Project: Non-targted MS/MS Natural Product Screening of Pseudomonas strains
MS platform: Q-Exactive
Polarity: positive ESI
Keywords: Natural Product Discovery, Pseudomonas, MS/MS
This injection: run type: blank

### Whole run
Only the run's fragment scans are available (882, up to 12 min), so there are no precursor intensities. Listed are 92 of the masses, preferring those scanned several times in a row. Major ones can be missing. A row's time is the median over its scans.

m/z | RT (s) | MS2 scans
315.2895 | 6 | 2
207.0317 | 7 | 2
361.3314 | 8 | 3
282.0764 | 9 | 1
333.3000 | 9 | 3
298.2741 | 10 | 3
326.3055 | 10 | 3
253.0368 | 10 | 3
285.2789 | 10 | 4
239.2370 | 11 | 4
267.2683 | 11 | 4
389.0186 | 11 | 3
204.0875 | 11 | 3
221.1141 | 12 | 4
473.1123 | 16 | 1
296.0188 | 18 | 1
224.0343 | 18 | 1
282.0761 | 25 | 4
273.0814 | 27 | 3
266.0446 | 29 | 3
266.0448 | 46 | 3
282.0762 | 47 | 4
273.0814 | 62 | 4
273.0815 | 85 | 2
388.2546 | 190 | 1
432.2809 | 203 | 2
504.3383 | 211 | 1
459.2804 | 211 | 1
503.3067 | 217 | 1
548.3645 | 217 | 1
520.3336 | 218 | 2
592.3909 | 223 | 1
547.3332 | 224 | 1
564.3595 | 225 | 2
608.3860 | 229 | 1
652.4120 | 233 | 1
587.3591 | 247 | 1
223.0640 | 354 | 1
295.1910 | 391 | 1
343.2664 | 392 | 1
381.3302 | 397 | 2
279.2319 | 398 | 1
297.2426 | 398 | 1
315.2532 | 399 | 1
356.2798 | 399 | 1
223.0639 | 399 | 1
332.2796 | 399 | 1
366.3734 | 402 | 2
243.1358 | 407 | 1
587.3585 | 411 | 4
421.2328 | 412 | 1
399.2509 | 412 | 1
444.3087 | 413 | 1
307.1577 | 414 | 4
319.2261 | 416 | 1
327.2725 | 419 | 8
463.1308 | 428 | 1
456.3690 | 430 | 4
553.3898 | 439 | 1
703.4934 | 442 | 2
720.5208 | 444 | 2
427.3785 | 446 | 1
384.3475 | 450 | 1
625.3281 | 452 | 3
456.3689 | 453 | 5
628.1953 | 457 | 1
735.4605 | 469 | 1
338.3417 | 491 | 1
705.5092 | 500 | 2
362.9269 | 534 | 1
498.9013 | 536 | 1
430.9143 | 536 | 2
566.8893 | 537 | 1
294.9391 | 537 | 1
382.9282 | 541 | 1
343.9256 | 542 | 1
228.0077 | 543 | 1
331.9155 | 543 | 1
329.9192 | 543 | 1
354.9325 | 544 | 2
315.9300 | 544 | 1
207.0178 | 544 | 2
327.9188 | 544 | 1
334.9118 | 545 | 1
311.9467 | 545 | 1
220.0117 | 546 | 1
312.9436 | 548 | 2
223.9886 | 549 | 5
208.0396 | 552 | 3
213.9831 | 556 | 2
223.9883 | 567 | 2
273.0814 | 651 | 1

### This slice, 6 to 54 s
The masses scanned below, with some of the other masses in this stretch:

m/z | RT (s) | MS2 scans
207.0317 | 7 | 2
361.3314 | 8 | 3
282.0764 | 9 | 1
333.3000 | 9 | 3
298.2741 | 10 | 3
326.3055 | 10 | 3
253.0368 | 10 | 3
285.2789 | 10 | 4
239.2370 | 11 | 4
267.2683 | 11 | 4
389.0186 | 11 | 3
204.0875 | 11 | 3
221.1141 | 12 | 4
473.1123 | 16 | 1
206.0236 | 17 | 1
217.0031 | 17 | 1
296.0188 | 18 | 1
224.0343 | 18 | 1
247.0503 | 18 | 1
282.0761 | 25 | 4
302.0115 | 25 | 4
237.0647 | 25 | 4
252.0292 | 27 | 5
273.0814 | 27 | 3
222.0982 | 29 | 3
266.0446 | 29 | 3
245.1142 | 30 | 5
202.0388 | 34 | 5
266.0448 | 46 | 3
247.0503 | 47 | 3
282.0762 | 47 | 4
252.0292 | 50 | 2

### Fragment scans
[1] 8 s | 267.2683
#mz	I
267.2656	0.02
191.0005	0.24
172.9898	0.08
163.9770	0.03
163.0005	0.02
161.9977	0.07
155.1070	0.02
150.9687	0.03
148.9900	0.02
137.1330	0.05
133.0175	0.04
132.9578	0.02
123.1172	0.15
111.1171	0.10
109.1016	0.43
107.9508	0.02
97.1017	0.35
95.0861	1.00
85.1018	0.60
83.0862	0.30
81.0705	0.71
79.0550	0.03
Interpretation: Composition C18H35O+; not identified further. Confidence 1.00.
Possible structures for C18H36O2 [M+H-H2O]+ (probability):
  0.10 stearic acid, CCCCCCCCCCCCCCCCCC(=O)O
  0.90 other
Peaks:
  81.0705: C6H9+
  83.0862: C6H11+
  85.1018: C6H13+
  95.0861: C7H11+
  97.1017: C7H13+
  109.1016: C8H13+
  111.1171: C8H15+
  123.1172: C9H15+
  137.1330: C10H17+

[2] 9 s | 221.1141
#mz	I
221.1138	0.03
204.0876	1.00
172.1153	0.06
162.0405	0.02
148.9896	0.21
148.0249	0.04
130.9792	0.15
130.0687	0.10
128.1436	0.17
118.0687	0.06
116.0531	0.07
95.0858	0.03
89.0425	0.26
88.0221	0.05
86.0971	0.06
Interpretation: Tentatively amino N,N-dibutylcarbamodithioate, CCCCN(CCCC)C(=S)SN (C9H20N2S2, [M+H]+). Confidence 0.59.
Possible structures for C9H20N2S2 [M+H]+ (probability):
  0.59 amino N,N-dibutylcarbamodithioate, CCCCN(CCCC)C(=S)SN
  0.41 other
Peaks:
  86.0971: C5H12N+
  88.0221: C3H6NS+
  89.0425: C4H9S+
  116.0531: C5H10NS+
  118.0687: C5H12NS+
  128.1436: C8H18N+ (loss of CH3NS2)
  130.0687: C6H12NS+ (loss of C3H9NS)
  148.0249: C5H10NS2+ (loss of C4H11N)
  172.1153: C9H18NS+ (loss of H3NS)
  204.0876: C9H18NS2+ (loss of NH3)
  221.1138: C9H21N2S2+ (precursor)

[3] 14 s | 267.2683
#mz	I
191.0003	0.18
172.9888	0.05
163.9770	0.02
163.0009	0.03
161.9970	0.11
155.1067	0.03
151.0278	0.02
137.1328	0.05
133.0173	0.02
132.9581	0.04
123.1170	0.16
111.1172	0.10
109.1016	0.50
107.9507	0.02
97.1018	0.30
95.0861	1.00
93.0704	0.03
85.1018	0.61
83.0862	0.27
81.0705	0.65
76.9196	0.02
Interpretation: Composition C18H35O+; not identified further. Confidence 1.00.
Possible structures for C18H36O2 [M+H-H2O]+ (probability):
  0.10 stearic acid, CCCCCCCCCCCCCCCCCC(=O)O
  0.90 other
Peaks:
  81.0705: C6H9+
  83.0862: C6H11+
  85.1018: C6H13+
  95.0861: C7H11+
  97.1018: C7H13+
  109.1016: C8H13+
  111.1172: C8H15+
  123.1170: C9H15+
  137.1328: C10H17+

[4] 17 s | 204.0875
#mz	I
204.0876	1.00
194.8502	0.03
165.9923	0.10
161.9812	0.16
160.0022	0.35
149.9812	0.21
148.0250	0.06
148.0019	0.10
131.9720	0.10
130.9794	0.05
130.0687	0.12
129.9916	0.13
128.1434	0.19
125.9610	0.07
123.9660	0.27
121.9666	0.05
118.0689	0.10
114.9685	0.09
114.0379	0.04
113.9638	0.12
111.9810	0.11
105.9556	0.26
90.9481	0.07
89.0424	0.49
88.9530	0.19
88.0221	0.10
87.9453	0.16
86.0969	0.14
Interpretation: Elutes with scan 2, and the two masses fit one molecule, C9H20N2S2, as [M+H]+ there and [M+H-NH3]+ here. So this ion is probably C9H18NS2+.

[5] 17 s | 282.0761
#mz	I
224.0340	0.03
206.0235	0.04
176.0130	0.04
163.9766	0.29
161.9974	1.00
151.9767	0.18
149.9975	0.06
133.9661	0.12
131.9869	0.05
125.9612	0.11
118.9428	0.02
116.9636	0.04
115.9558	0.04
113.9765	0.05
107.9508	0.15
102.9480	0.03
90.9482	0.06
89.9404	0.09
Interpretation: Reads as iron adduct ion (FeC9H22O6+). Confidence 0.93.

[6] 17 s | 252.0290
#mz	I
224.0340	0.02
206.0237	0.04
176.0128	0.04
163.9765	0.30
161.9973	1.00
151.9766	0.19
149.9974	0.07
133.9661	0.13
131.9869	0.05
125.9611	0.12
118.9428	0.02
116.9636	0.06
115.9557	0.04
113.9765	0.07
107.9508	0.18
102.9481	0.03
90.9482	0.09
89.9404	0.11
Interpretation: Reads as inorganic or metal-containing ion. Confidence 0.80.

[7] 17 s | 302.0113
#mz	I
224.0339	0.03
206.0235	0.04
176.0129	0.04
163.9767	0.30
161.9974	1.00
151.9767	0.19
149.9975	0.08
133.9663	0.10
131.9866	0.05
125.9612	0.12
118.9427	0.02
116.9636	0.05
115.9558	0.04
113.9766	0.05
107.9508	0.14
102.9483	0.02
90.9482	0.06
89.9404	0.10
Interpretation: Reads as inorganic or metal-containing ion. Confidence 0.80.

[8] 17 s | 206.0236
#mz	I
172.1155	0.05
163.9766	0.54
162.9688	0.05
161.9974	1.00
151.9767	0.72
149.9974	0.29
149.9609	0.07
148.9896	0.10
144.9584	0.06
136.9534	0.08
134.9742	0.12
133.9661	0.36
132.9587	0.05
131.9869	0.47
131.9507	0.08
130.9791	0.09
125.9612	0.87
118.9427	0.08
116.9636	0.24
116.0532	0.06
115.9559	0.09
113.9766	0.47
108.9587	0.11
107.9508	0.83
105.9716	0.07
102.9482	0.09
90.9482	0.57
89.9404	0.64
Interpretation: Reads as iron adduct ion (FeC6H14O4+). Confidence 0.96.

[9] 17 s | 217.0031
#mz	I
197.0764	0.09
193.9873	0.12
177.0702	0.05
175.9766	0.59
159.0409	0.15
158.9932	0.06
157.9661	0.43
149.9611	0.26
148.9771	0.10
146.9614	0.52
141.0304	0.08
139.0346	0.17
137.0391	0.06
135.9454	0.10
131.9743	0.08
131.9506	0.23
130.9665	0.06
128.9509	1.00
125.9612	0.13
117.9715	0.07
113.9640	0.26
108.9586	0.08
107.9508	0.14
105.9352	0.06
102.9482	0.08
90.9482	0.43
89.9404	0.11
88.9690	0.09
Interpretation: Reads as inorganic or metal-containing ion. Confidence 0.80.

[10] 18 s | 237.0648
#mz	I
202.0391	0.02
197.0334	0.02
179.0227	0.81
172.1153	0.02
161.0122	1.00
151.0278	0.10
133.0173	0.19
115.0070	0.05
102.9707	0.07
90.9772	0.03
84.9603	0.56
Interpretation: Reads as calcium adduct ion (CaC7H17O6+). Confidence 0.95.

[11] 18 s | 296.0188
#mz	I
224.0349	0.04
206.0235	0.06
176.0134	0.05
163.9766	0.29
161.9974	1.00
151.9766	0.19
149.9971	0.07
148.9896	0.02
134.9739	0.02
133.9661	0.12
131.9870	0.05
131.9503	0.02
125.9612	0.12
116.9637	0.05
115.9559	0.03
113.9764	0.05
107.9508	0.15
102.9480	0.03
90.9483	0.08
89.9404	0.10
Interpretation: Reads as inorganic or metal-containing ion. Confidence 0.80.

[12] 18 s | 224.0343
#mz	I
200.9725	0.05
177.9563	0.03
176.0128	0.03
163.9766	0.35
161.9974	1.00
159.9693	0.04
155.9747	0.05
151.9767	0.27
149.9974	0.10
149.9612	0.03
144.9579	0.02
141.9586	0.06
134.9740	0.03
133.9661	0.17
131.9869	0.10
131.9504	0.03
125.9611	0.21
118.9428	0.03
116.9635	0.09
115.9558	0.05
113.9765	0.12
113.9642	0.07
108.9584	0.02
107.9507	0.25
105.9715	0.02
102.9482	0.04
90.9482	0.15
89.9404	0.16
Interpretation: Reads as inorganic or metal-containing ion. Confidence 0.65.

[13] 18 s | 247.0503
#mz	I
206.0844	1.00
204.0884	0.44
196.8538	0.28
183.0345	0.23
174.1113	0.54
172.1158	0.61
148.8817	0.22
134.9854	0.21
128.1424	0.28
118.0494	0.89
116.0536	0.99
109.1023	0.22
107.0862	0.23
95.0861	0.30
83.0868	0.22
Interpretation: Neutral losses: CH2O2 + H2O to 183.0345.

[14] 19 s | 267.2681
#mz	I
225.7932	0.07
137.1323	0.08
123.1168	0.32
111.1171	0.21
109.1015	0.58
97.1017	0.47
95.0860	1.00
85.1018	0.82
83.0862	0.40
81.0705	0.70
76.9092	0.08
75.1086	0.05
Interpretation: Composition C18H35O+; not identified further. Confidence 1.00. Likely class: Fatty Acyls.
Possible structures for C18H36O2 [M+H-H2O]+ (probability):
  0.10 stearic acid, CCCCCCCCCCCCCCCCCC(=O)O
  0.90 other
Peaks:
  81.0705: C6H9+
  83.0862: C6H11+
  85.1018: C6H13+
  95.0860: C7H11+
  97.1017: C7H13+
  109.1015: C8H13+
  111.1171: C8H15+
  123.1168: C9H15+
  137.1323: C10H17+

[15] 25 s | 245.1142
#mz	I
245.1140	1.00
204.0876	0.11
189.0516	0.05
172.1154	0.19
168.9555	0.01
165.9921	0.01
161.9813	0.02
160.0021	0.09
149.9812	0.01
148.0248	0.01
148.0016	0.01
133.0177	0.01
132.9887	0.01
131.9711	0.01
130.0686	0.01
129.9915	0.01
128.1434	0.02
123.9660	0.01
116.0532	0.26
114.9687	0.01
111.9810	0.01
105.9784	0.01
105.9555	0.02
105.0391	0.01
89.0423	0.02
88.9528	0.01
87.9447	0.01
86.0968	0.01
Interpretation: Ion formula probably C11H21N2S2+. Confidence 0.62.
Peaks:
  89.0423: C4H9S+
  105.9784: C2H4NS2+
  116.0532: C5H10NS+
  128.1434: C8H18N+
  132.9887: C3H5N2S2+
  172.1154: C9H18NS+ (loss of C2H3NS)
  189.0516: C7H13N2S2+ (loss of C4H8)
  204.0876: C9H18NS2+ (loss of C2H3N)
  245.1140: C11H21N2S2+ (precursor)

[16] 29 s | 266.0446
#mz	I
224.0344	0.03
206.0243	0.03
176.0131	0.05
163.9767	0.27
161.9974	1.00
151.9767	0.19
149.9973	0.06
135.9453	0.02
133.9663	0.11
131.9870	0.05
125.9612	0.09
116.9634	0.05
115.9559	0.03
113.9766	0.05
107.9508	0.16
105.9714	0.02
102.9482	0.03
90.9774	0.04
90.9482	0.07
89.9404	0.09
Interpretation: Reads as inorganic or metal-containing ion. Confidence 0.80.

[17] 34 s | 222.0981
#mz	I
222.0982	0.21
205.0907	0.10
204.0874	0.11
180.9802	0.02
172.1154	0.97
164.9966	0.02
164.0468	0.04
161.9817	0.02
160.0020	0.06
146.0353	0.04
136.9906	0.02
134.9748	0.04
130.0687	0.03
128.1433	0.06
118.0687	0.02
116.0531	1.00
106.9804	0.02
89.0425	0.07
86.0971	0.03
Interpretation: C9H20NOS2+; most likely C9H19NOS2 as [M+H]+. No structure assigned. Confidence 0.71.
Possible structures for C9H19NOS2 [M+H]+ (probability):
  0.42 hydroxy N,N-dibutylcarbamodithioate, CCCCN(CCCC)C(=S)SO
  0.58 other
Peaks:
  89.0425: C4H9S+
  116.0531: C5H10NS+
  128.1433: C8H18N+ (loss of CH2OS2)
  172.1154: C9H18NS+ (loss of H2OS)
  204.0874: C9H18NS2+ (loss of H2O)
  222.0982: C9H20NOS2+ (precursor)

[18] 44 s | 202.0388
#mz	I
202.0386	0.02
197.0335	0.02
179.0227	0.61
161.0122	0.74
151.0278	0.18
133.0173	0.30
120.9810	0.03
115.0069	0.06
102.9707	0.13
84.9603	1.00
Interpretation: Reads as calcium adduct ion (CaC6H12NO4+). Confidence 0.94.

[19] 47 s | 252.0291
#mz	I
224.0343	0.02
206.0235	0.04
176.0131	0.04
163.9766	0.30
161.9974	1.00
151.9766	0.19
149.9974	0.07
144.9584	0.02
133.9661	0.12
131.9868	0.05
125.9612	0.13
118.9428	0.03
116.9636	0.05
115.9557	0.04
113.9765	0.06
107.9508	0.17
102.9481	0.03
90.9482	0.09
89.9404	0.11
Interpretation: Reads as inorganic or metal-containing ion. Confidence 0.80.

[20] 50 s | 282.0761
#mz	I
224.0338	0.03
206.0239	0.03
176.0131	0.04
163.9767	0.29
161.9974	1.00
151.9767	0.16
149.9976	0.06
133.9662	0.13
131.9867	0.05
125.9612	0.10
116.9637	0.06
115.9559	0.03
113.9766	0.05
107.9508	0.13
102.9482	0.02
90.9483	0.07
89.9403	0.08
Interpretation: Reads as iron adduct ion (FeC9H22O6+). Confidence 0.93.

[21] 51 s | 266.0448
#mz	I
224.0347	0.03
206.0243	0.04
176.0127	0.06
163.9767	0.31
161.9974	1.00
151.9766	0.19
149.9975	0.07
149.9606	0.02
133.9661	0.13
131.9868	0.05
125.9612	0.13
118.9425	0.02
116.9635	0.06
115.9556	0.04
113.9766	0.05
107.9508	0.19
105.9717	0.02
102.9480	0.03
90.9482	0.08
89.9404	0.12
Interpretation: Reads as inorganic or metal-containing ion. Confidence 0.80.

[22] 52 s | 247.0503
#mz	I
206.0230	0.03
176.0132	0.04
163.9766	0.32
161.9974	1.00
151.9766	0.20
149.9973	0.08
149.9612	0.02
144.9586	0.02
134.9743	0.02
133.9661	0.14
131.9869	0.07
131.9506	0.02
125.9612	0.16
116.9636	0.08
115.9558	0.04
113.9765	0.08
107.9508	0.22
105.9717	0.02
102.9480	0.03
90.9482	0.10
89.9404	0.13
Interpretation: Reads as inorganic or metal-containing ion. Confidence 0.80.

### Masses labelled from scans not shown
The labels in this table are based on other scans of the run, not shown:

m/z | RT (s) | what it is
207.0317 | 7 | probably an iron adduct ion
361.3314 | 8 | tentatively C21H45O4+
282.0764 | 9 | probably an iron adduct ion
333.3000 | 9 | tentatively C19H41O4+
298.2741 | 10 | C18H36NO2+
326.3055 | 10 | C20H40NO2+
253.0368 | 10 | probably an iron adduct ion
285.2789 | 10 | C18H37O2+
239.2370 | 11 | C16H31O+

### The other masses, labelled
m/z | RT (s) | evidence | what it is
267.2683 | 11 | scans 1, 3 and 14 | C18H35O+
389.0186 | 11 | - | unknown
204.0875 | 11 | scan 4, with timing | probably [M+H-NH3]+ of the molecule that gives 221.1141 (tentatively amino N,N-dibutylcarbamodithioate)
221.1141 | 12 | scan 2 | tentatively amino N,N-dibutylcarbamodithioate, C9H20N2S2 [M+H]+
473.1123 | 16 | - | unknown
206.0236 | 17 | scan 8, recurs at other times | probably an iron adduct ion (perhaps background, or a peak's tail)
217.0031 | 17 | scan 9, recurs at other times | probably an inorganic or metal-containing ion (perhaps background, or a peak's tail)
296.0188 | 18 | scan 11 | probably an inorganic or metal-containing ion
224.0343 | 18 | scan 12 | probably an inorganic or metal-containing ion
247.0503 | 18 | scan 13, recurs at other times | unknown (perhaps background, or a peak's tail)
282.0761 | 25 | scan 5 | probably an iron adduct ion
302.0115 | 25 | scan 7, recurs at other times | probably an inorganic or metal-containing ion (perhaps background, or a peak's tail)
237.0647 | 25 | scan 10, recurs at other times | probably a calcium adduct ion (perhaps background, or a peak's tail)
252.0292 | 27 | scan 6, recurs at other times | probably an inorganic or metal-containing ion (perhaps background, or a peak's tail)
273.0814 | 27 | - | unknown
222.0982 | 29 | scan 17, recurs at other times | probably C9H19NOS2 [M+H]+ (perhaps background, or a peak's tail)
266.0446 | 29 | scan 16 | probably an inorganic or metal-containing ion
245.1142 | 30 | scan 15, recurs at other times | tentatively C11H21N2S2+ (perhaps background, or a peak's tail)
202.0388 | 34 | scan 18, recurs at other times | probably a calcium adduct ion (perhaps background, or a peak's tail)
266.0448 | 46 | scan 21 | probably an inorganic or metal-containing ion
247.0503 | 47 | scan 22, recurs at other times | probably an inorganic or metal-containing ion (perhaps background, or a peak's tail)
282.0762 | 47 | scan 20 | probably an iron adduct ion
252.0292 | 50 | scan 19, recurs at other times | probably an inorganic or metal-containing ion (perhaps background, or a peak's tail)

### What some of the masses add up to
- At 12 s, 2 masses probably come from one molecule, tentatively amino N,N-dibutylcarbamodithioate (C9H20N2S2): 221.1141 [M+H]+ and 204.0875 [M+H-NH3]+.